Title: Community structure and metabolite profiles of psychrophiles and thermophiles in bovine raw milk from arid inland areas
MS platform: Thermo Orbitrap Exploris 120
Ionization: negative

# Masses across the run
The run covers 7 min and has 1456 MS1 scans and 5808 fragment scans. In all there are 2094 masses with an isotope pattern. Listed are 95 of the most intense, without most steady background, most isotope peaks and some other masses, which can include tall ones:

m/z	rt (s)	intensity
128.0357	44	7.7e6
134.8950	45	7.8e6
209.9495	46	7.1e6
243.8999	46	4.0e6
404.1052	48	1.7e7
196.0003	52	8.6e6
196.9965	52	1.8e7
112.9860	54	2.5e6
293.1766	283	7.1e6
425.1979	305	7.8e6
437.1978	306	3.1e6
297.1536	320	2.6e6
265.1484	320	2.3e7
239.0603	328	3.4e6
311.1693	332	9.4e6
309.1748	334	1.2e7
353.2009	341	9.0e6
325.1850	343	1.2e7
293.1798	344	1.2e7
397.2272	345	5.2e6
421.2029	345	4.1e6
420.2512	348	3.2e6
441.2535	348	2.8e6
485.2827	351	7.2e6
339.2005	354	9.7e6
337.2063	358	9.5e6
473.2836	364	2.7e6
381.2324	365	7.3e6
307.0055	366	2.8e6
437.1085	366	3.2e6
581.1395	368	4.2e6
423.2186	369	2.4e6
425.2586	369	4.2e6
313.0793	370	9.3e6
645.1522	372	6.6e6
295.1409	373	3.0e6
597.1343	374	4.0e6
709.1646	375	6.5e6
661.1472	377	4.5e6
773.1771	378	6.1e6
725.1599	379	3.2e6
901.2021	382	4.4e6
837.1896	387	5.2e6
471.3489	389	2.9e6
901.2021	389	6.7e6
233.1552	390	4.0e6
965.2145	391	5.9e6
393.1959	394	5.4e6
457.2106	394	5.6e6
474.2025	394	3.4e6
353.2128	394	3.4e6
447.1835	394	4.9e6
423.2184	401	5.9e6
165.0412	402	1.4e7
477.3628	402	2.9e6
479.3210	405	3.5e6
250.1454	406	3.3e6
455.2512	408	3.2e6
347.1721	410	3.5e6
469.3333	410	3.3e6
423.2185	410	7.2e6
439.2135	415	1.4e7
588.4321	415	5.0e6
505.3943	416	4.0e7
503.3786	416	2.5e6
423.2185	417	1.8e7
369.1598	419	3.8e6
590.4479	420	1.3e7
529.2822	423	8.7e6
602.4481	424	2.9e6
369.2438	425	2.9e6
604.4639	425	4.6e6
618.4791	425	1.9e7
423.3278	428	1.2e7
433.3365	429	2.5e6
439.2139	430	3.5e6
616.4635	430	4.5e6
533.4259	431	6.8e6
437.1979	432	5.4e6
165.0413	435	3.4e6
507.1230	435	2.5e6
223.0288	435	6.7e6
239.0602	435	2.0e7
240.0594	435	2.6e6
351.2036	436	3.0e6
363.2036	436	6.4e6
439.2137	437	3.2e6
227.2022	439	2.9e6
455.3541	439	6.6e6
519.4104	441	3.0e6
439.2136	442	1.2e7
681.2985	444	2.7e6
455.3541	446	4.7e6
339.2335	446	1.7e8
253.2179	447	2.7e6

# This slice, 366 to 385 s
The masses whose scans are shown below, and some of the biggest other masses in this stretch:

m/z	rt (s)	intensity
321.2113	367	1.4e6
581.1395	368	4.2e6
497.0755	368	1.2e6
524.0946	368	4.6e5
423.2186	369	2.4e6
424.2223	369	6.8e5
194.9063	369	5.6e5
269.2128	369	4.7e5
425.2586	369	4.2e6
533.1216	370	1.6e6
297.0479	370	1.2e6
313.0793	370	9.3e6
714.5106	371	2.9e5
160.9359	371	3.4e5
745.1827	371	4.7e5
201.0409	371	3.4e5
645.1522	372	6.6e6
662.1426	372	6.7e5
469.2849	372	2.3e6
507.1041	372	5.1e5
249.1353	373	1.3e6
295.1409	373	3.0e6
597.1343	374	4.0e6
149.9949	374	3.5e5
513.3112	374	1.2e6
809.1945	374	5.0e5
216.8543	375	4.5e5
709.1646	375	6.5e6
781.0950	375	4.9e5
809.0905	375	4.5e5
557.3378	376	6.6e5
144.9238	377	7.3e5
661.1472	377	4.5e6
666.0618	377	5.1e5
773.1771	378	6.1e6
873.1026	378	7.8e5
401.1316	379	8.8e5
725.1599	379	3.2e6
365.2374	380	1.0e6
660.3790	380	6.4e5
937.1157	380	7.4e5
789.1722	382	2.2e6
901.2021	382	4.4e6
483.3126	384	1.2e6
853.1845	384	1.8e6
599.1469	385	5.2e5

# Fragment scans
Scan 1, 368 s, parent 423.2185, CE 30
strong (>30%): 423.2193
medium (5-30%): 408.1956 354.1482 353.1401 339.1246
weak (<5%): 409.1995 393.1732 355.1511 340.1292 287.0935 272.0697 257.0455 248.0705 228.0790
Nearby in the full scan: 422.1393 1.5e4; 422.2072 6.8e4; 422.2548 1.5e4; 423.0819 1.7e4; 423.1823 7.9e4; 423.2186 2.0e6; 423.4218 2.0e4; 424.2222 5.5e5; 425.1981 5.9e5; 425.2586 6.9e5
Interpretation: Likely formula C26H32O5 ([M-H]-, ion C26H31O5-). (p = 0.97).
Annotated peaks:
257.0455: C14H9O5-
272.0697: C15H12O5-•
287.0935: C16H15O5-
339.1246: C20H19O5- loss of C6H12
353.1401: C21H21O5- loss of C5H10
354.1482: C21H22O5-•
393.1732: C24H25O5- loss of C2H6
408.1956: C25H28O5-•
423.2193: C26H31O5- precursor
Ranked candidates for C26H32O5 [M-H]-:
0.09 heliocide B2, COc1c(O)c(C=O)c2c(c1C(C)C)C(=O)C1(C)CC=C(CCC=C(C)C)CC1C2=O
0.04 COc1c(O)c(C=O)c2c(c1C(C)C)C(=O)C1(C)CC=C(C)C(CC=C(C)C)C1C2=O
0.87 none of these

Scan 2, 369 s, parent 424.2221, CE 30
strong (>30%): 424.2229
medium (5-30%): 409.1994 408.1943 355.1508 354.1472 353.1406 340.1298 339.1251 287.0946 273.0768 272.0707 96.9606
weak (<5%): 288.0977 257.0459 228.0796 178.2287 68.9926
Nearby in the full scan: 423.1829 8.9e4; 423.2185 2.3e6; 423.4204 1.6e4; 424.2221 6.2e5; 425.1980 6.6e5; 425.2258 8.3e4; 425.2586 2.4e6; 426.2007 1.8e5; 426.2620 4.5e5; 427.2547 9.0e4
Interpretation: Likely formula C26H32O5 ([M-H]-, ion C26H31O5-). The selected precursor is its M+1 isotope peak. (p = 0.92)

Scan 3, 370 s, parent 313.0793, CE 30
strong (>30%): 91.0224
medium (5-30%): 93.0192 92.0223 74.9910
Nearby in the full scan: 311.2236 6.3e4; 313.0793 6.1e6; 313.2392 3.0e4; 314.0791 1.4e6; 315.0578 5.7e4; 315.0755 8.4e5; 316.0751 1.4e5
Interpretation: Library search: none. Candidate ion formulas, none certain: C11H21O6S2- 0.17.

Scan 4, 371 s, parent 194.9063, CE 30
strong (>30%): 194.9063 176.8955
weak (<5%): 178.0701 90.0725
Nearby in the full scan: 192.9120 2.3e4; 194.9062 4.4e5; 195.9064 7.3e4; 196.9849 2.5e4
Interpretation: Reads as inorganic or metal-containing ion. A better scan would help confirm this. (p = 0.78)

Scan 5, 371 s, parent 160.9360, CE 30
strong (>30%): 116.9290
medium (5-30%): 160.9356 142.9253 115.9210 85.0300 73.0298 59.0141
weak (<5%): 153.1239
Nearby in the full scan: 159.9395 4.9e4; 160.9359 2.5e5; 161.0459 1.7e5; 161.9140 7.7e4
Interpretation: Reads as inorganic or metal-containing ion. (p = 0.80)

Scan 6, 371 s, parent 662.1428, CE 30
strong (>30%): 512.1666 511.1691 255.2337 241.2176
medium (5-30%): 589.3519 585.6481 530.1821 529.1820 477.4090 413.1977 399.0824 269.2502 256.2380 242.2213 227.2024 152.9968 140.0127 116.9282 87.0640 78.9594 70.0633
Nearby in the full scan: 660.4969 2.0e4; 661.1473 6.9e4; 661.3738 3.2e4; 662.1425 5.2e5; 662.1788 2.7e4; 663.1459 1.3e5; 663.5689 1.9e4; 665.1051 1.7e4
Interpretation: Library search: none. Candidate ion formulas, none certain: C26H34NO15P2- 0.66. Top candidate: [M-H]- of C26H35NO15P2. Under C26H34NO15P2-: fragments: 530.1821 C23H33NO11P-, 413.1977 C24H29O6-, 399.0824 C10H25O12P2-, 227.2024 C14H27O2-, 152.9968 C3H6O5P-, 140.0127 C2H7NO4P-, 78.9594 O3P-.

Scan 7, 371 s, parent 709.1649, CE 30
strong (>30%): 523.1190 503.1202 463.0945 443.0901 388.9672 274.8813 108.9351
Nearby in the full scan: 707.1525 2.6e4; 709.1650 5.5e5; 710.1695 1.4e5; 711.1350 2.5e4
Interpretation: Best ion formula, uncertain: C31H33O19-.

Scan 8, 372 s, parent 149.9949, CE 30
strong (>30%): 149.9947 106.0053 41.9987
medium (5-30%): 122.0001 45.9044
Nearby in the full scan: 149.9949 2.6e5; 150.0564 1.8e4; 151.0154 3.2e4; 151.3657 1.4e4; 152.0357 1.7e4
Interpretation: Likely formula C5HN3O3 ([M-H]-, ion C5N3O3-).

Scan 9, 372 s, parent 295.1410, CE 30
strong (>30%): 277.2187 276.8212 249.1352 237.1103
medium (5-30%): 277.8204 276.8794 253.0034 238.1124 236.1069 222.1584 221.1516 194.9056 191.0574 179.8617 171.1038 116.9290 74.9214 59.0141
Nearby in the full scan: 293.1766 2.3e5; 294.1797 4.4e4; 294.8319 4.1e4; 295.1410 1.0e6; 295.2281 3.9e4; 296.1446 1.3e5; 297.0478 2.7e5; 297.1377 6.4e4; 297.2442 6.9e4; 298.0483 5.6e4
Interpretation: Best ion formula, uncertain: C12H23O8-. A better scan would help confirm this.

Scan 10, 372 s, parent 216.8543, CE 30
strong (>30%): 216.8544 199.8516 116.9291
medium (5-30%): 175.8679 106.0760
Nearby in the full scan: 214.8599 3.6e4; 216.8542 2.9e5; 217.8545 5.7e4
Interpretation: Reads as inorganic or metal-containing ion. (p = 0.65)

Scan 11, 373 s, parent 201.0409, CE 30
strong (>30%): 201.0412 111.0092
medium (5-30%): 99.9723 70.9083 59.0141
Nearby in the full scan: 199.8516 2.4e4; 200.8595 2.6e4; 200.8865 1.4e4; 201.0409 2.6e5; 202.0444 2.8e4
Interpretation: Likely formula C8H10O6 ([M-H]-, ion C8H9O6-). (p = 0.72).
Annotated peaks:
59.0141: C2H3O2-
111.0092: C5H3O3- loss of C3H6O3
201.0412: C8H9O6- precursor
Ranked candidates for C8H10O6 [M-H]-:
0.37 2-[2-(2-ethoxy-2-oxoethyl)-3-oxooxiran-2-yl]acetic acid, CCOC(=O)CC1(CC(=O)O)OC1=O
0.11 2-(1,2-dihydroxypropyl)-1,3-dioxepine-4,7-dione, CC(O)C(O)C1OC(=O)C=CC(=O)O1
0.09 [5-(methoxymethyl)-2-oxo-1,3-dioxol-4-yl]methyl acetate, COCc1oc(=O)oc1COC(C)=O
0.43 none of these

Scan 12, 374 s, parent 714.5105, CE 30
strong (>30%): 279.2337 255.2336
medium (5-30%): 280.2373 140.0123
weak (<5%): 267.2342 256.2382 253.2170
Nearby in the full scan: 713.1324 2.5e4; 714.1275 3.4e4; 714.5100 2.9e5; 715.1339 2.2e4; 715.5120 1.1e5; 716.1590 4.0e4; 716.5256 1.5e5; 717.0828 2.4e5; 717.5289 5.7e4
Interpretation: The fragments point to phosphatidylethanolamine: PE 16:0_18:2, C39H74NO8P, [M-H]-.
Annotated peaks:
140.0123: C2H7NO4P-
253.2170: C16H29O2-
255.2336: C16H31O2-
267.2342: C17H31O2-
279.2337: C18H31O2-

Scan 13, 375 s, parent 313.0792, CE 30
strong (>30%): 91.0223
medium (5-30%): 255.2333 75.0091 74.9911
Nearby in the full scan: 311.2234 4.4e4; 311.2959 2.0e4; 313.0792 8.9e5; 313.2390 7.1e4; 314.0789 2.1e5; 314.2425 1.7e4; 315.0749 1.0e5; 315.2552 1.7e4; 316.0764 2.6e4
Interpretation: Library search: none. Candidate ion formulas, none certain: C11H21O6S2- 0.72. Top candidate: [M-H]- of C11H22O6S2. Under C11H21O6S2-: fragment formulas: 91.0223 C3H7OS-, 75.0091 C2H3O3-, 74.9911 C2H3OS-.

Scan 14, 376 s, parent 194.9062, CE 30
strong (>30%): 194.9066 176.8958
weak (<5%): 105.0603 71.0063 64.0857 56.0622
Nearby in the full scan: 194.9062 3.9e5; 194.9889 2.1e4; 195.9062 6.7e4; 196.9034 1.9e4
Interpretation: Reads as inorganic or metal-containing ion. A better scan would help confirm this. (p = 0.78)

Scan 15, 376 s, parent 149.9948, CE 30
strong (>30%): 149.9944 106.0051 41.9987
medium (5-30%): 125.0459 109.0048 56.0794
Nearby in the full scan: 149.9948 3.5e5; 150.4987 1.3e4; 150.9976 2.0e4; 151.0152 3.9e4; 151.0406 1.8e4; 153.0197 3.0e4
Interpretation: Likely formula C5HN3O3 ([M-H]-, ion C5N3O3-).

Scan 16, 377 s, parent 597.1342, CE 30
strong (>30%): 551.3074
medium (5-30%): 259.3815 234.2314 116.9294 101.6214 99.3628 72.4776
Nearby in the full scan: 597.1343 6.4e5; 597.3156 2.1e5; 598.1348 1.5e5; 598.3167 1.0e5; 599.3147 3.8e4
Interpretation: Best ion formula, uncertain: C34H26ClO8-. Another ion of the same compound would help confirm this. Some main peaks are unassigned, so the spectrum may be mixed.

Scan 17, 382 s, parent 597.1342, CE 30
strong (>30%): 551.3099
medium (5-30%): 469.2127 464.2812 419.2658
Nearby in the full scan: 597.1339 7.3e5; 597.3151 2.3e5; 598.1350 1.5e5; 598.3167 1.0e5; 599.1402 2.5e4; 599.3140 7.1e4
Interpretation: Composition C34H26ClO8-; not identified further. Another ion of the same compound would help confirm this. Some main peaks are unassigned, so the spectrum may be mixed.

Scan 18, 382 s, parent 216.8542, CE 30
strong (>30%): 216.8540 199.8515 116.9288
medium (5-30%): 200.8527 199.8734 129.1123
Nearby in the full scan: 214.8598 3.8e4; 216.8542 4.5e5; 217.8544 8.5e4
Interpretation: Reads as inorganic or metal-containing ion. (p = 0.80)

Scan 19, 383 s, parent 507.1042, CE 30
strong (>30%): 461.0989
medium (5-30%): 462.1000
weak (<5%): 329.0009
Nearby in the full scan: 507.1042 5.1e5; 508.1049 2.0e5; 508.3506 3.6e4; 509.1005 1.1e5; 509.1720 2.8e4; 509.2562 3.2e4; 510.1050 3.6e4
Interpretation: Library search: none. No formula scored well. Mass differences fit CH2O2 to 461.0989.

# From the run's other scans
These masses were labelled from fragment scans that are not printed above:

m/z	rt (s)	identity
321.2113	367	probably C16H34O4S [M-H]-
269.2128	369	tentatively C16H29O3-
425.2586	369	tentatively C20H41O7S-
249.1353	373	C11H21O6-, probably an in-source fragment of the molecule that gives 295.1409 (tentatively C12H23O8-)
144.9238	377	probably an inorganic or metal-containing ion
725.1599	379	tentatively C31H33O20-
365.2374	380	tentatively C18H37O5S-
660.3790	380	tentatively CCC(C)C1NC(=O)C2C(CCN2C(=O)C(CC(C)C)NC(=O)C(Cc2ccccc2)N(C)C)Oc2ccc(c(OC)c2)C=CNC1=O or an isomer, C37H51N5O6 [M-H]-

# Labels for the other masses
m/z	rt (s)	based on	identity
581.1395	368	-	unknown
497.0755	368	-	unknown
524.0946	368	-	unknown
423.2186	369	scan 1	probably C26H32O5 [M-H]-
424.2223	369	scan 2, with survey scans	probably an isotope peak of 423.2186
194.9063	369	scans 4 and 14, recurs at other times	probably an inorganic or metal-containing ion (perhaps background, or a peak's tail)
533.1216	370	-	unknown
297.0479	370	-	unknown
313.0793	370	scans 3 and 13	unknown
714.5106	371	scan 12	PE 16:0_18:2, C39H74NO8P [M-H]-
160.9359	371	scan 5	probably an inorganic or metal-containing ion
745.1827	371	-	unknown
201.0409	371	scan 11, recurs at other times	probably C8H10O6 [M-H]- (perhaps background, or a peak's tail)
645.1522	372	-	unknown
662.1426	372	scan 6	unknown
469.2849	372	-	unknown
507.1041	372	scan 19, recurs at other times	unknown (perhaps background, or a peak's tail)
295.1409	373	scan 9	tentatively C12H23O8-
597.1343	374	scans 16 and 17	tentatively C34H26ClO8- (the spectrum may be mixed)
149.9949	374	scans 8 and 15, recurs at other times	probably C5HN3O3 [M-H]- (perhaps background, or a peak's tail)
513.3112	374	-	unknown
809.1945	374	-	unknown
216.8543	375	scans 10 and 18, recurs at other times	probably an inorganic or metal-containing ion (perhaps background, or a peak's tail)
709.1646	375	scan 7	tentatively C31H33O19-
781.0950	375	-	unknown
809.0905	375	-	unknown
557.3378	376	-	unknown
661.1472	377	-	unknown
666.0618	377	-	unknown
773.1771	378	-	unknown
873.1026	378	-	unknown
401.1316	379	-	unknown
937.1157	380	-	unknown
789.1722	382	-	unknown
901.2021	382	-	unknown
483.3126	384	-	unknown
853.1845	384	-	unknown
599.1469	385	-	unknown